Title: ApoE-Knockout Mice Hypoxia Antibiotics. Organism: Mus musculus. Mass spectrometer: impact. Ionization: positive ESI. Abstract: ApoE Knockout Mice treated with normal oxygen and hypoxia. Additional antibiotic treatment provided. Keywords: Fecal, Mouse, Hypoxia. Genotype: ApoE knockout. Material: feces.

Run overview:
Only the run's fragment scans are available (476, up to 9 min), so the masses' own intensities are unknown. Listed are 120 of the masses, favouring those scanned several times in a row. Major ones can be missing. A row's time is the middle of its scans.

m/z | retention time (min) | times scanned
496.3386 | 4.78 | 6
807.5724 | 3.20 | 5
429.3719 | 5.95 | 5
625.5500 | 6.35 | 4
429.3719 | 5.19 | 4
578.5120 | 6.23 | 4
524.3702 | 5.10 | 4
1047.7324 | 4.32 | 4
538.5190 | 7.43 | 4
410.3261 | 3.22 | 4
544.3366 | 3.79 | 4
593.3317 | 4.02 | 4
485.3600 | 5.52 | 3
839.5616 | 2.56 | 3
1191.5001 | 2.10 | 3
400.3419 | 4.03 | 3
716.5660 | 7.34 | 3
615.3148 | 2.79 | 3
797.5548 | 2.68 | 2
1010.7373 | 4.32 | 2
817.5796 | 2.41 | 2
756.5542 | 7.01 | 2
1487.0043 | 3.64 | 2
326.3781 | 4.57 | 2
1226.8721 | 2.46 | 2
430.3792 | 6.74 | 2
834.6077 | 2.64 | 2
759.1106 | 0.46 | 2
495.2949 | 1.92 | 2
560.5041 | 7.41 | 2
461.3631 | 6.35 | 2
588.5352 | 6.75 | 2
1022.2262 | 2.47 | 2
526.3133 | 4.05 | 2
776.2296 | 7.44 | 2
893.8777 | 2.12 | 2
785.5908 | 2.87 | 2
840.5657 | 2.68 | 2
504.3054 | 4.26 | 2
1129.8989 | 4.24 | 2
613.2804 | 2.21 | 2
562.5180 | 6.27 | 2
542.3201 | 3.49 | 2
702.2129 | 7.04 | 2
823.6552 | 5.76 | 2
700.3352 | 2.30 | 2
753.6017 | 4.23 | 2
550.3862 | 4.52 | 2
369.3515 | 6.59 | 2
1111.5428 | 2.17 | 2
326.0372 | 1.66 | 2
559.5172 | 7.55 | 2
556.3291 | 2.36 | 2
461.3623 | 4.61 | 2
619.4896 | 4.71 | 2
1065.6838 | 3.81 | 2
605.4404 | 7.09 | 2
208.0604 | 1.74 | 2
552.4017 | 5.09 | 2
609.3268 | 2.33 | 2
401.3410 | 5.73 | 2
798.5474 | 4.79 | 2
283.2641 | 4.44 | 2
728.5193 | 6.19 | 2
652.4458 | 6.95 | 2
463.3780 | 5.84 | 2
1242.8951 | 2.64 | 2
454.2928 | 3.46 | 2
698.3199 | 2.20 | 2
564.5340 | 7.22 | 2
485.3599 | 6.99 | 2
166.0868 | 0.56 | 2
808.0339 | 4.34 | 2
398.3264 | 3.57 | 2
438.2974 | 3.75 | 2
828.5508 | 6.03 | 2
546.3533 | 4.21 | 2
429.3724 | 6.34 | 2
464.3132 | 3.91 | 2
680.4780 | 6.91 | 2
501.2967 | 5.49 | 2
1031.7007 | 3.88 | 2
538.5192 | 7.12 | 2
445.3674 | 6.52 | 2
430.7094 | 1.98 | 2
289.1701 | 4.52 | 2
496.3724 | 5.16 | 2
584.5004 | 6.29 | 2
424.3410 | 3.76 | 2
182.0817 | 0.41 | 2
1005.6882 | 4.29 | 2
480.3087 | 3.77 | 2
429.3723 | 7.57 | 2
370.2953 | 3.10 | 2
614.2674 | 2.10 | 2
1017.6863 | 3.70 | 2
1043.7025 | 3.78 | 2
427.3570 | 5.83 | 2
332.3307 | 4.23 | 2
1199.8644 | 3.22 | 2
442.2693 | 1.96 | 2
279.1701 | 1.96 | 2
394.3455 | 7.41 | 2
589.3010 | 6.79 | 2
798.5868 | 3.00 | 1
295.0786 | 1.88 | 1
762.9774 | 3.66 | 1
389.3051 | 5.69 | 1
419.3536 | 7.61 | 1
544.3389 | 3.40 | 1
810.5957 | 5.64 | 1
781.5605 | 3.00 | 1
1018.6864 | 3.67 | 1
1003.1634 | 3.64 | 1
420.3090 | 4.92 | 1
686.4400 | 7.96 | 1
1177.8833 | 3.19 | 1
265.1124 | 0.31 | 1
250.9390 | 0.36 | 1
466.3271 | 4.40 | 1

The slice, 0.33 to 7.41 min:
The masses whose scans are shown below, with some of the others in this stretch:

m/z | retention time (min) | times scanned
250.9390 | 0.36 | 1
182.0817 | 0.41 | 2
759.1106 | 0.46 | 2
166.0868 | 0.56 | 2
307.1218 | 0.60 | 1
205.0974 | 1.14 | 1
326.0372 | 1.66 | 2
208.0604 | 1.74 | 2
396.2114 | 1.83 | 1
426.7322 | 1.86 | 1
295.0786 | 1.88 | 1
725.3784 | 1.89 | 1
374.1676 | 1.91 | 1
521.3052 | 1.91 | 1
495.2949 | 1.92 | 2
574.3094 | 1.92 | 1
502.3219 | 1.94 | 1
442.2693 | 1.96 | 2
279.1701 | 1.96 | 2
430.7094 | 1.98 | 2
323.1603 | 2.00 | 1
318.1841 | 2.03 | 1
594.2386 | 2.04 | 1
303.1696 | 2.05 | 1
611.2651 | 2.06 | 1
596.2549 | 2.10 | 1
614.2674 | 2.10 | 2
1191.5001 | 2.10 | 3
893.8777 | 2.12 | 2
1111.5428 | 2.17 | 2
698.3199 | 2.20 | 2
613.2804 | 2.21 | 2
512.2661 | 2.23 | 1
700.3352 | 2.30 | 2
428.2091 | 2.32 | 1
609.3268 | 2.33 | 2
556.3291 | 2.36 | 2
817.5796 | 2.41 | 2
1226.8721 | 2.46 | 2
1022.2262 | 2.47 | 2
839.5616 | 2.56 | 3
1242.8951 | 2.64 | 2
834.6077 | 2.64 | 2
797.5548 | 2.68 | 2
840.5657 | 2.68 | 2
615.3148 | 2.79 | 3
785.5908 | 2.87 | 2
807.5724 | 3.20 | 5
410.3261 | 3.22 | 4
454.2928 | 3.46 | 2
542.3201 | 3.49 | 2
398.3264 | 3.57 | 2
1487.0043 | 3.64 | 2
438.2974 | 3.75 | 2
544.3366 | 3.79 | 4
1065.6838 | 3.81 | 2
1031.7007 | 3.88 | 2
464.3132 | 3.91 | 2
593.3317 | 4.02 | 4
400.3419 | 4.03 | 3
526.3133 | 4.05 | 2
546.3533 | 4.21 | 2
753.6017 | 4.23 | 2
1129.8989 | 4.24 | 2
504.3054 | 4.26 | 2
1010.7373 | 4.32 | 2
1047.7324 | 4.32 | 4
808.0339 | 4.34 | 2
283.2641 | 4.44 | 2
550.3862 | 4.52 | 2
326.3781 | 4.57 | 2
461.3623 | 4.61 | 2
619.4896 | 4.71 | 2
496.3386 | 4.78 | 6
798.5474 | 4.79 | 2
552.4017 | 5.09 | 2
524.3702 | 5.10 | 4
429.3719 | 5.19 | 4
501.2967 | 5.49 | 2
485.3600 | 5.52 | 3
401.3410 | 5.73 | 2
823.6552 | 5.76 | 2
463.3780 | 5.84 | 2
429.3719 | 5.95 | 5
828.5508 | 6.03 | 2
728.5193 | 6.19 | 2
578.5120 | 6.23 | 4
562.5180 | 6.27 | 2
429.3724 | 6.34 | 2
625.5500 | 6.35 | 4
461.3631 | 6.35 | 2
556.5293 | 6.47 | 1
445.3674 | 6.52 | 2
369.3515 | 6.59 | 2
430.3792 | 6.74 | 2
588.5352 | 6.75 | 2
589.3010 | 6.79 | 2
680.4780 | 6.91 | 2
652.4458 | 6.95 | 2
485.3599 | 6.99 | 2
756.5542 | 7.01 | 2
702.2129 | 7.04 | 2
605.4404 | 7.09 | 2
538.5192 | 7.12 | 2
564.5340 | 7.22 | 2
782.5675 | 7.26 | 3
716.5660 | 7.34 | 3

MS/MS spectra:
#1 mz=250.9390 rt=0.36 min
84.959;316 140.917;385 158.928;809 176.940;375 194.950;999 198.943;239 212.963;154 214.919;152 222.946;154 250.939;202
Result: Reads as inorganic or metal-containing ion.

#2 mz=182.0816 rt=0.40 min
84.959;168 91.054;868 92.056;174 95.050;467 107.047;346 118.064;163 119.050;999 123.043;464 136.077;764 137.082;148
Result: [M+H]+ of C9H11NO3, probably Tyrosine, NC(Cc1ccc(O)cc1)C(=O)O. Class: Carboxylic acids and derivatives.
Possible structures for C9H11NO3 [M+H]+ (probability): 0.84 Tyrosine, NC(Cc1ccc(O)cc1)C(=O)O | 0.16 none of these
Annotated peaks: 136.077: C8H10NO+ tyrosine immonium | 123.043: C7H7O2+ loss of C2H5NO | 119.050: C8H7O+ loss of CH5NO2 | 95.050: C6H7O+ from *c1ccc(O)cc1 | 91.054: C7H7+ benzyl/tropylium

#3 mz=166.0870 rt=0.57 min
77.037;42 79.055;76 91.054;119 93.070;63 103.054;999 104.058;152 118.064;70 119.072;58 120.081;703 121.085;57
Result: [M+H]+ of C9H11NO2; best candidate, uncertain: Phenylalanine, NC(Cc1ccccc1)C(=O)O.
Possible structures for C9H11NO2 [M+H]+ (probability): 0.66 Phenylalanine, NC(Cc1ccccc1)C(=O)O | 0.34 none of these
Annotated peaks: 120.081: C8H10N+ loss of CH2O2 | 103.054: C8H7+ loss of CH5NO2 | 93.070: C7H9+ loss of C2H3NO2 | 91.054: C7H7+ loss of C2H5NO2 | 79.055: C6H7+ loss of C3H5NO2

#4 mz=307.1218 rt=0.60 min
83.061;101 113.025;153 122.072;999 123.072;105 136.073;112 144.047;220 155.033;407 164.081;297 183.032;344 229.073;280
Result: Ion formula probably C14H19N4O2S+.
Annotated peaks: 229.073: C11H9N4O2+ | 122.072: C6H8N3+ | 83.061: C4H7N2+

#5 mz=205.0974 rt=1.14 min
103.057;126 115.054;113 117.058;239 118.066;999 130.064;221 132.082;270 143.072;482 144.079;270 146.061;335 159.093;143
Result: Likely formula C11H12N2O2 ([M+H]+, ion C11H13N2O2+). This scan alone may not settle the call.
Annotated peaks: 159.093: C10H11N2+ loss of CH2O2 | 146.061: C9H8NO+ loss of C2H5NO | 143.072: C10H9N+• | 118.066: C8H8N+ loss of C3H5NO2 | 117.058: C8H7N+• | 115.054: C9H7+ loss of C2H6N2O2

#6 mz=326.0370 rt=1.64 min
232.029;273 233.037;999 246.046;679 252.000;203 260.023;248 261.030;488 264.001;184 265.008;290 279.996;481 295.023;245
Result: [M+H]+ of C11H11N5O3S2, probably Urothion, CSc1c(C(O)CO)sc2nc3nc(N)[nH]c(=O)c3nc12. Class: Pteridines and derivatives.
Possible structures for C11H11N5O3S2 [M+H]+ (probability): 0.75 Urothion, CSc1c(C(O)CO)sc2nc3nc(N)[nH]c(=O)c3nc12 | 0.25 none of these
Annotated peaks: 279.996: C9H6N5O2S2+ loss of C2H6O | 265.008: C9H7N5OS2+• | 264.001: C9H6N5OS2+ from *c1sc2nc3nc(N)[nH]c(=O)c3nc2c1SC | 260.023: C10H6N5O2S+ | 252.000: C8H6N5OS2+ loss of C3H6O2 | 246.046: C10H8N5OS+ loss of CH4O2S | 232.029: C9H6N5OS+ loss of C2H6O2S

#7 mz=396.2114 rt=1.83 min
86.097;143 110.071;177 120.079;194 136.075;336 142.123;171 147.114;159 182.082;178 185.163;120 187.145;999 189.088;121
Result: Ion formula probably C19H30N3O6+.
Possible structures for C19H29N3O6 [M+H]+ (probability): 0.23 Thr-Leu-Tyr, CC(C)CC(NC(=O)C(N)C(C)O)C(=O)NC(Cc1ccc(O)cc1)C(=O)O | 0.05 Leu-Thr-Tyr, CC(C)CC(N)C(=O)NC(C(=O)NC(Cc1ccc(O)cc1)C(=O)O)C(C)O | 0.04 Thr-Ile-Tyr, CCC(C)C(NC(=O)C(N)C(C)O)C(=O)NC(Cc1ccc(O)cc1)C(=O)O | 0.04 Ile-Thr-Tyr, CCC(C)C(N)C(=O)NC(C(=O)NC(Cc1ccc(O)cc1)C(=O)O)C(C)O | 0.64 none of these
Annotated peaks: 189.088: C7H13N2O4+ | 187.145: C9H19N2O2+ | 182.082: C9H12NO3+ | 147.114: C6H15N2O2+ | 142.123: C8H16NO+ | 136.075: C8H10NO+ | 110.071: C5H8N3+ | 86.097: C5H12N+

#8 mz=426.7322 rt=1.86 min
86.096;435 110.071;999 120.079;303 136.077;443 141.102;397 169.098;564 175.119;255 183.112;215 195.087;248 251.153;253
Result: Low-mass fragments fit 136.077 C8H10NO+, 86.096 C5H12N+.

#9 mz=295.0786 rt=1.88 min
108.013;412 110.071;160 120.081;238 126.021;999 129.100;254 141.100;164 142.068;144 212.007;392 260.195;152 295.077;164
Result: Likely formula C10H18N2O4S2 ([M+H]+, ion C10H19N2O4S2+). This scan alone may not settle the call.
Possible structures for C10H18N2O4S2 [M+H]+ (probability): 0.34 CCC(C)C1=NC(C(=O)NCCS(=O)(=O)O)CS1 | 0.66 none of these
Annotated peaks: 295.077: C10H19N2O4S2+ (precursor) | 212.007: C8H8N2OS2+• | 142.068: C7H12NS+ | 120.081: C8H10N+

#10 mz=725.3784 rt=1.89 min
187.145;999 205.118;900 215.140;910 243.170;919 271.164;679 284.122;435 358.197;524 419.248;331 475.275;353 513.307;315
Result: No annotation.

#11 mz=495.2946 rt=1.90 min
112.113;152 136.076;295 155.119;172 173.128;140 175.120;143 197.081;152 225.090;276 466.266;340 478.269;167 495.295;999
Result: Likely formula C28H38N4O4 ([M+H]+, ion C28H39N4O4+). Class: Macrolactams. This scan alone may not settle the call.
Possible structures for C28H38N4O4 [M+H]+ (probability): 0.16 O=C1CC2NCCCNCCCCN(CCCN1)C(=O)CCc1ccc(O)c(c1)Oc1ccc2cc1 (in silico) | 0.84 none of these
Annotated peaks: 495.295: C28H39N4O4+ (precursor) | 478.269: C28H36N3O4+ loss of NH3 | 225.090: C13H11N3O+• | 173.128: C8H17N2O2+ | 155.119: C8H15N2O+ | 136.076: C8H10NO+ | 112.113: C7H14N+

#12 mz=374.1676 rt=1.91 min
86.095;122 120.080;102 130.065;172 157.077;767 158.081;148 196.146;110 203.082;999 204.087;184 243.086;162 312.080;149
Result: Low-mass fragments fit 130.065 C9H8N+, 120.080 C8H10N+, 86.095 C5H12N+.

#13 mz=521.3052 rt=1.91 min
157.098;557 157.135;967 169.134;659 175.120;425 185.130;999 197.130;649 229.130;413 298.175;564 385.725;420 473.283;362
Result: Not annotated.

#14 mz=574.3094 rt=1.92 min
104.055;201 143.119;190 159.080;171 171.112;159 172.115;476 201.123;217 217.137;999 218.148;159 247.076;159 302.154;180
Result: Low-mass fragments fit 143.119 C7H15N2O+.

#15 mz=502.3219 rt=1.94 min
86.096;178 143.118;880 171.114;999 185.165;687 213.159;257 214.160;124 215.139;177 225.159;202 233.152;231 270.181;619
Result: Likely formula C23H43N5O7 ([M+H]+, ion C23H44N5O7+).
Annotated peaks: 270.181: C13H24N3O3+ | 215.139: C10H19N2O3+ | 213.159: C11H21N2O2+ | 185.165: C10H21N2O+ | 171.114: C8H15N2O2+ | 143.118: C7H15N2O+ | 86.096: C5H12N+

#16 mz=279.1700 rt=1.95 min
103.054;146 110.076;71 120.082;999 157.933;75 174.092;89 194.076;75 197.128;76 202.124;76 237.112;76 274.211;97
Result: Likely formula C15H22N2O3 ([M+H]+, ion C15H23N2O3+). Class: Carboxylic acids and derivatives.
Annotated peaks: 202.124: C13H16NO+ loss of C2H7NO2 | 197.128: C10H17N2O2+ loss of C5H6O | 174.092: C11H12NO+ | 120.082: C8H10N+ | 103.054: C8H7+

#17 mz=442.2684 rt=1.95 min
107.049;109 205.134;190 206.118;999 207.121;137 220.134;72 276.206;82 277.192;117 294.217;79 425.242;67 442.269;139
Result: Likely formula C25H35N3O4 ([M+H]+, ion C25H36N3O4+). Class: Phenols.
Possible structures for C25H35N3O4 [M+H]+ (probability): 0.11 NCCCCN(CCCNC(=O)CCc1ccc(O)cc1)C(=O)CCc1ccc(O)cc1 (in silico) | 0.05 O=C(CCc1ccc(O)cc1)NCCCCNCCCNC(=O)CCc1ccc(O)cc1 (in silico) | 0.84 none of these
Annotated peaks: 442.269: C25H36N3O4+ (precursor) | 425.242: C25H33N2O4+ loss of NH3 | 294.217: C16H28N3O2+ | 277.192: C16H25N2O2+ | 276.206: C16H26N3O+ | 220.134: C13H18NO2+ | 206.118: C12H16NO2+ | 205.134: C12H17N2O+ | 107.049: C7H7O+

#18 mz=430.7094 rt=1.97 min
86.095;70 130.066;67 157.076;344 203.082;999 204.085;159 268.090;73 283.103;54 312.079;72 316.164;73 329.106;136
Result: Low-mass fragments fit 157.076 C10H9N2+, 130.066 C9H8N+.

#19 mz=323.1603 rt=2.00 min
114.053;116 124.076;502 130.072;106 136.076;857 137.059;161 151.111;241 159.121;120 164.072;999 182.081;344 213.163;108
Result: Ion formula probably C16H23N2O5+.
Annotated peaks: 182.081: C9H12NO3+ | 164.072: C9H10NO2+ | 151.111: C10H15O+ | 136.076: C8H10NO+ | 124.076: C7H10NO+

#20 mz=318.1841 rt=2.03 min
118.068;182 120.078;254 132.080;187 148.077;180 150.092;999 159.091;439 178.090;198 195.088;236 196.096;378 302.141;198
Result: Low-mass fragments fit 150.092 C9H12NO+, 132.080 C9H10N+. Tentative formulas, best first: C14H28N3O3S+, score 0.19.

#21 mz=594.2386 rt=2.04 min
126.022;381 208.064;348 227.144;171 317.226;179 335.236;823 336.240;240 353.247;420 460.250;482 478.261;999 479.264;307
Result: Likely formula C26H43NO10S2 ([M+H]+, ion C26H44NO10S2+). Class: Steroids and steroid derivatives.
Possible structures for C26H43NO10S2 [M+H]+ (probability): 0.04 CC(CCC(=O)NCCS(=O)(=O)O)C1CCC2C3C(=O)CC4CC(OS(=O)(=O)O)CCC4(C)C3CC(O)C12C (in silico) | 0.03 CC(CCC(=O)NCCS(=O)(=O)O)C1CCC2C3C(OS(=O)(=O)O)CC4CC(=O)CCC4(C)C3CC(O)C12C (in silico) | 0.03 CC(CCC(=O)NCCS(=O)(=O)O)C1CCC2C3C(O)CC4CC(=O)CCC4(C)C3CC(OS(=O)(=O)O)C12C (in silico) | 0.90 none of these
Annotated peaks: 460.250: C23H40O7S+• | 353.247: C24H33O2+ | 335.236: C24H31O+ | 317.226: C24H29+ | 227.144: C16H19O+ | 208.064: C7H14NO4S+ | 126.022: C2H8NO3S+

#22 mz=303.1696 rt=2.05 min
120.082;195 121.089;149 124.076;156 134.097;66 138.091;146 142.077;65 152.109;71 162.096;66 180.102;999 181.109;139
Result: Ion formula probably C17H23N2O3+.
Annotated peaks: 181.109: C10H15NO2+• | 180.102: C10H14NO2+ | 138.091: C8H12NO+ | 134.097: C9H12N+ | 124.076: C7H10NO+ | 121.089: C8H11N+• | 120.082: C8H10N+

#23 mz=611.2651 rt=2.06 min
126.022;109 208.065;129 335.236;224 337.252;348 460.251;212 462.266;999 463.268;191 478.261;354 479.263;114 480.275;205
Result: Comes out with scan 21, and the two masses fit one molecule, C26H43NO10S2, as [M+H]+ there and [M+NH4]+ here. That would make the ion C26H47N2O10S2+.
Annotated peaks: 460.251: C23H40O7S+• | 208.065: C7H14NO4S+ | 126.022: C2H8NO3S+

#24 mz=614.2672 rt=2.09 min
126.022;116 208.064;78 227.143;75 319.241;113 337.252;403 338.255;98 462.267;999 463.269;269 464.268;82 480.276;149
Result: Ion formula probably C26H48NO11S2+. This ion alone may not settle the call.
Annotated peaks: 337.252: C24H33O+ | 319.241: C24H31+ | 227.143: C16H19O+ | 208.064: C7H14NO4S+ | 126.022: C2H8NO3S+

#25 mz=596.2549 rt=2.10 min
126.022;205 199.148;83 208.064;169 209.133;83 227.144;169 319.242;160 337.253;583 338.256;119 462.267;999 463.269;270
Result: Tentatively 3-Sulfocholyltaurine, CC(CCC(=O)NCCS(=O)(=O)O)C1CCC2C3C(O)CC4CC(OS(=O)(=O)O)CCC4(C)C3CC(O)C12C or a related isomer (C26H45NO10S2, [M+H]+). Class: Steroids and steroid derivatives.
Possible structures for C26H45NO10S2 [M+H]+ (probability): 0.40 3-Sulfocholyltaurine, CC(CCC(=O)NCCS(=O)(=O)O)C1CCC2C3C(O)CC4CC(OS(=O)(=O)O)CCC4(C)C3CC(O)C12C | 0.13 CC(CCC(=O)NCCS(=O)(=O)O)C1CCC2C3C(OS(=O)(=O)O)CC4CC(O)CCC4(C)C3CC(O)C12C | 0.06 CC(CCC(=O)NCCS(=O)(=O)O)C1CCC2C3C(OS(=O)(=O)O)C(O)C4CC(O)CCC4(C)C3CCC12C | 0.41 none of these
Annotated peaks: 337.253: C24H33O+ | 319.242: C24H31+ | 227.144: C16H19O+ | 209.133: C16H17+ | 208.064: C7H14NO4S+ | 199.148: C15H19+ | 126.022: C2H8NO3S+

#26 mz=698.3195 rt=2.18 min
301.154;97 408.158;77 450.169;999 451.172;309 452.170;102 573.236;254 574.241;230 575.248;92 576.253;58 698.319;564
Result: Likely formula C35H47N5O8S ([M+H]+, ion C35H48N5O8S+).
Possible structures for C35H47N5O8S [M+H]+ (probability): 0.15 C=CC1=C(C)C(Cc2[nH]c(Cc3[nH]c(CC4NC(=O)C(CC)=C4C)c(C)c3CCC(=O)O)c(CCC(=O)NCCS(=O)(=O)O)c2C)NC1=O (in silico) | 0.85 none of these
Annotated peaks: 698.319: C35H48N5O8S+ (precursor) | 573.236: C28H37N4O7S+

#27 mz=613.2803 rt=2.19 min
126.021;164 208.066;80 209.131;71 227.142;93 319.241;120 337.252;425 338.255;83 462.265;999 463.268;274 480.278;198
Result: Tentatively 3-Sulfocholyltaurine, CC(CCC(=O)NCCS(=O)(=O)O)C1CCC2C3C(O)CC4CC(OS(=O)(=O)O)CCC4(C)C3CC(O)C12C or a related isomer (C26H45NO10S2, [M+NH4]+). Class: Steroids and steroid derivatives.
Possible structures for C26H45NO10S2 [M+NH4]+ (probability): 0.28 3-Sulfocholyltaurine, CC(CCC(=O)NCCS(=O)(=O)O)C1CCC2C3C(O)CC4CC(OS(=O)(=O)O)CCC4(C)C3CC(O)C12C | 0.14 CC(CCC(=O)NCCS(=O)(=O)O)C1CCC2C3C(OS(=O)(=O)O)CC4CC(O)CCC4(C)C3CC(O)C12C | 0.03 CC(CCC(=O)NCCS(=O)(=O)O)C1CCC2C3C(O)CC4CC(O)CCC4(C)C3CC(OS(=O)(=O)O)C12C (in silico) | 0.55 none of these
Annotated peaks: 227.142: C16H19O+

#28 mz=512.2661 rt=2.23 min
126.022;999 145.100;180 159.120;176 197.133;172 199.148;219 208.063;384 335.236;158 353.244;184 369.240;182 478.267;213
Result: Likely formula C26H41NO7S ([M+H]+, ion C26H42NO7S+). Class: Steroids and steroid derivatives.
Annotated peaks: 335.236: C24H31O+ | 208.063: C7H14NO4S+ | 199.148: C15H19+ | 197.133: C15H17+ | 159.120: C9H19S+ | 145.100: C11H13+ | 126.022: C2H8NO3S+

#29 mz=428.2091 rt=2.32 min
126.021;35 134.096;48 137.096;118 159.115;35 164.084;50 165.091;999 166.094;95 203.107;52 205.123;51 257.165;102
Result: Ion formula C21H34NO6S+; adduct and structure open. This scan alone may not settle the call.
Annotated peaks: 205.123: C13H17O2+ | 203.107: C13H15O2+ | 165.091: C10H13O2+ | 137.096: C9H13O+ | 134.096: C9H12N+

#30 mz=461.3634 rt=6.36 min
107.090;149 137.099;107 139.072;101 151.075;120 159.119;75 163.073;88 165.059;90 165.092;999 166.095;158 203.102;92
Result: Likely formula C29H48O4 ([M+H]+, ion C29H49O4+). Class: Prenol lipids.
Possible structures for C29H48O4 [M+H]+ (probability): 0.40 13'-carboxy-alpha-tocopherol, Cc1c(C)c2c(c(C)c1O)CCC(C)(CCCC(C)CCCC(C)CCCC(C)C(=O)O)O2 | 0.60 none of these
Annotated peaks: 165.092: C10H13O2+ | 151.075: C9H11O2+

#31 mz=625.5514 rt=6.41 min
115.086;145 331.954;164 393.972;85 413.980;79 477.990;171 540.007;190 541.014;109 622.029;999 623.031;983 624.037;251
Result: Ion formula C37H73N2O5+; adduct and structure open. Some main peaks are unassigned, so the spectrum may be mixed.

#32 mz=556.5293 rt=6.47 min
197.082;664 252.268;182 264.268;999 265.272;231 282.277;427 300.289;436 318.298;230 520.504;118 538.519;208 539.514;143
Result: Likely the lipid Cer 34:0;O3 (C34H69NO4, [M+H]+).

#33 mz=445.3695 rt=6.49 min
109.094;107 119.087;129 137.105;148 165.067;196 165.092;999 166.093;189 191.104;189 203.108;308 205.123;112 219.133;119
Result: Likely formula C29H48O3 ([M+H]+, ion C29H49O3+). This scan alone may not settle the call.
Annotated peaks: 205.123: C13H17O2+ | 203.108: C13H15O2+ | 165.092: C10H13O2+ | 119.087: C9H11+

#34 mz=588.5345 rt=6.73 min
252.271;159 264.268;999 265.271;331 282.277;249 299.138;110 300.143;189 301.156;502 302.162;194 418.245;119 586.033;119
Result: Likely the lipid Cer 38:4;O2 (C38H69NO3, [M+H]+).

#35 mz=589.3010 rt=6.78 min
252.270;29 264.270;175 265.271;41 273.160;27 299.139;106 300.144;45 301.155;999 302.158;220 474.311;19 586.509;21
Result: Ion formula probably C33H41N4O6+.
Annotated peaks: 301.155: C17H21N2O3+ | 299.139: C17H19N2O3+

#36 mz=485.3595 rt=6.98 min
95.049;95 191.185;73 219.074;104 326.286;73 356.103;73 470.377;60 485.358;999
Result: Ion formula C29H50NaO4+; adduct and structure open. This ion alone may not settle the call.

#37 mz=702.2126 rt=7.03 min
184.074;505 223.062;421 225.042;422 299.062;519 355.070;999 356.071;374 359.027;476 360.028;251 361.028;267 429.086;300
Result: Reads as siloxane background ion.

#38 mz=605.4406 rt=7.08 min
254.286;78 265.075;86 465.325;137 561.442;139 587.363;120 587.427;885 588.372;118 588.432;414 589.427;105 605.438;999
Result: Ion formula C36H61O7+; adduct and structure open.

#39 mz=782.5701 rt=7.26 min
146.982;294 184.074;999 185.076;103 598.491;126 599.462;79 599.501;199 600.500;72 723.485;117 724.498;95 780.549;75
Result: Likely formula C44H80NO8P ([M+H]+, ion C44H81NO8P+). Class: Glycerophospholipids.
Annotated peaks: 600.500: C38H66NO4+ | 599.501: C39H67O4+ | 599.462: C31H68O8P+ | 184.074: C5H15NO4P+

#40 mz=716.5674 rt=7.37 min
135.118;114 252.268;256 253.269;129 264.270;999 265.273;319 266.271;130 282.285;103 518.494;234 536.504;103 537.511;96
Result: A weak lead: HexCer 34:1;O3, C40H77NO9, [M+H]+.
Annotated peaks: 536.504: C34H66NO3+ | 518.494: C34H64NO2+ | 264.270: C18H34N+ | 252.268: C17H34N+ | 135.118: C10H15+

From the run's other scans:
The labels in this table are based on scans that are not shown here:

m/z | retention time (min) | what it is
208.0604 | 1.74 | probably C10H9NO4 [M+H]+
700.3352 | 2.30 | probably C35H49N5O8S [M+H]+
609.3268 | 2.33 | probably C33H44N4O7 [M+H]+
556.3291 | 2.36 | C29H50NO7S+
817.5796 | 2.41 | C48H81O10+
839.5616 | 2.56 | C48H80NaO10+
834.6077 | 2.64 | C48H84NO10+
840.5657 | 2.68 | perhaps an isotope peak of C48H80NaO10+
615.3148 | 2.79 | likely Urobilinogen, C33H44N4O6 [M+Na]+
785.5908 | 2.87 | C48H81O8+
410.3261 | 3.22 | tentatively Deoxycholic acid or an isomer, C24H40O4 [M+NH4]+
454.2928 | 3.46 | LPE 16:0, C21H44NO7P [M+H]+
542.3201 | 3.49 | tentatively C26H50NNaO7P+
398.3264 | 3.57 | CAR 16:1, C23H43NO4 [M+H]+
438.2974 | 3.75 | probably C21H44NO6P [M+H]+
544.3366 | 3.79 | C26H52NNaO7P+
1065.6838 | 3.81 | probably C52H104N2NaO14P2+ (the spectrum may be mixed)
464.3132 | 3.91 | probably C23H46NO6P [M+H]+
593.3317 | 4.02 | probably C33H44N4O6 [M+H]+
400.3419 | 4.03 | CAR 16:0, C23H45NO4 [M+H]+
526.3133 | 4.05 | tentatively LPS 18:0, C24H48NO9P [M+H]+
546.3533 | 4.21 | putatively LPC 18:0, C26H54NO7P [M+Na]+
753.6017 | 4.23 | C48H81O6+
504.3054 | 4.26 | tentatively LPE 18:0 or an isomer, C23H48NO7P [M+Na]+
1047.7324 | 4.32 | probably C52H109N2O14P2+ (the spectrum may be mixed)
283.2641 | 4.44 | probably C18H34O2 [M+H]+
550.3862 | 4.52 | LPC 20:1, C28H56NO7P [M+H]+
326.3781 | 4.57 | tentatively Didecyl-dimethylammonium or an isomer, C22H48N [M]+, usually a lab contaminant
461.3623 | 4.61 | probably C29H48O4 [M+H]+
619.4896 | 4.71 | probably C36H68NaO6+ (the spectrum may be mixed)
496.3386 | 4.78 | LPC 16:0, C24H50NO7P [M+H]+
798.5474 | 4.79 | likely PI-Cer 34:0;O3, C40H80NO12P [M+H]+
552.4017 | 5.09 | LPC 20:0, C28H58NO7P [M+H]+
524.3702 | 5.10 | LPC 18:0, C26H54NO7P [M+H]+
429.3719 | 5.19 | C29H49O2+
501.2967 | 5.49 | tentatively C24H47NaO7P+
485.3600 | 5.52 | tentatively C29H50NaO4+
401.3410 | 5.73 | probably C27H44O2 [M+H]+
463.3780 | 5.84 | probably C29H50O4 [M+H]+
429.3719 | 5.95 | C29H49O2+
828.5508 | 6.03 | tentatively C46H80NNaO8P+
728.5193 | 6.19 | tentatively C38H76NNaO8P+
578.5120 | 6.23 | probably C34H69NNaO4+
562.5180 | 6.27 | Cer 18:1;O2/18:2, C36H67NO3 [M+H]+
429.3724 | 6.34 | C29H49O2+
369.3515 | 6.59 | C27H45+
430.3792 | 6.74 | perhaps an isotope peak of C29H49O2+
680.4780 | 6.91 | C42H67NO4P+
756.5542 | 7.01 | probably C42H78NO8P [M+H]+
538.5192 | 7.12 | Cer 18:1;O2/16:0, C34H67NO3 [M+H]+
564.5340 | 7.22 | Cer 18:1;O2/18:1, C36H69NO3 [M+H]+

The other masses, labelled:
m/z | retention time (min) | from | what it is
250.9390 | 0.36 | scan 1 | probably an inorganic or metal-containing ion
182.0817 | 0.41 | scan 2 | likely Tyrosine, C9H11NO3 [M+H]+
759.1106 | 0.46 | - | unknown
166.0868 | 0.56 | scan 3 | tentatively Phenylalanine, C9H11NO2 [M+H]+
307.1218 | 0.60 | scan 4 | tentatively C14H19N4O2S+
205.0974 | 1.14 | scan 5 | probably C11H12N2O2 [M+H]+
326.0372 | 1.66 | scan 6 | likely Urothion, C11H11N5O3S2 [M+H]+
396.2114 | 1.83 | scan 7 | tentatively C19H30N3O6+
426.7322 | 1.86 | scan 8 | unknown
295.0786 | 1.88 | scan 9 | probably C10H18N2O4S2 [M+H]+
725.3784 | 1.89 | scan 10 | unknown
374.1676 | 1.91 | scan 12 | unknown
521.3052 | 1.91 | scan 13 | unknown
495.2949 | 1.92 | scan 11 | probably C28H38N4O4 [M+H]+
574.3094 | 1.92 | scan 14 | unknown
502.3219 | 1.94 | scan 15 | probably C23H43N5O7 [M+H]+
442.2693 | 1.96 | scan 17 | probably C25H35N3O4 [M+H]+
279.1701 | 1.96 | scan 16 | probably C15H22N2O3 [M+H]+
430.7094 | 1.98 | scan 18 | unknown
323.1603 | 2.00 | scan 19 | tentatively C16H23N2O5+
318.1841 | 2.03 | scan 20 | unknown
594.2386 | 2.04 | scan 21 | probably C26H43NO10S2 [M+H]+
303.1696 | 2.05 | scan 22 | tentatively C17H23N2O3+
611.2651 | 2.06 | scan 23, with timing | probably [M+NH4]+ of the molecule that gives 594.2386 (C26H43NO10S2)
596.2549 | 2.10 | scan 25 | tentatively 3-Sulfocholyltaurine or an isomer, C26H45NO10S2 [M+H]+
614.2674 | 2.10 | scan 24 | tentatively C26H48NO11S2+
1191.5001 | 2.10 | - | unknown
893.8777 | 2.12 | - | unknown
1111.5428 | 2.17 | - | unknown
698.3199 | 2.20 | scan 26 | probably C35H47N5O8S [M+H]+
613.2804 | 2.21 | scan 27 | tentatively 3-Sulfocholyltaurine or an isomer, C26H45NO10S2 [M+NH4]+
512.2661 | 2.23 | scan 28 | probably C26H41NO7S [M+H]+
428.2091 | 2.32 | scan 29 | probably C21H34NO6S+
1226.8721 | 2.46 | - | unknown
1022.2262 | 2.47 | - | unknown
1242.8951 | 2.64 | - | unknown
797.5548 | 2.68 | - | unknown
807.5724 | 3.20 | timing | probably [2M+Na]+ of the molecule that gives 410.3261 (tentatively Deoxycholic acid or an isomer)
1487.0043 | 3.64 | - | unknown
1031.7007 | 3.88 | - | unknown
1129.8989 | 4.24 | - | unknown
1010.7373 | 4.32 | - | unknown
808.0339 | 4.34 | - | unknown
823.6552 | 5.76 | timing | probably [2M+Na]+ of the molecule that gives 401.3410 (C27H44O2)
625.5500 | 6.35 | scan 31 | probably C37H73N2O5+ (the spectrum may be mixed)
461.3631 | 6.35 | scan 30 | probably C29H48O4 [M+H]+
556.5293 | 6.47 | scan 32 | likely Cer 34:0;O3, C34H69NO4 [M+H]+
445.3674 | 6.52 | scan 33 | probably C29H48O3 [M+H]+
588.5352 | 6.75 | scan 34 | likely Cer 38:4;O2, C38H69NO3 [M+H]+
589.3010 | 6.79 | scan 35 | tentatively C33H41N4O6+
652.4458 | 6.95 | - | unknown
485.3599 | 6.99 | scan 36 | probably C29H50NaO4+
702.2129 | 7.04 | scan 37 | probably a siloxane background ion
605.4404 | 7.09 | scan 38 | probably C36H61O7+
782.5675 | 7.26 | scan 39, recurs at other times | probably C44H80NO8P [M+H]+ (perhaps background, or a peak's tail)
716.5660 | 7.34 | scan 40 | tentatively HexCer 34:1;O3, C40H77NO9 [M+H]+

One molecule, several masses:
- At 2.04 min, 2 masses probably come from one molecule, C26H43NO10S2: 594.2386 [M+H]+ and 611.2651 [M+NH4]+.
- At 3.22 min, 2 masses probably come from one molecule, tentatively Deoxycholic acid or an isomer (C24H40O4): 410.3261 [M+NH4]+ and 807.5724 [2M+Na]+.
- At 5.73 min, 2 masses probably come from one molecule, C27H44O2: 401.3410 [M+H]+ and 823.6552 [2M+Na]+.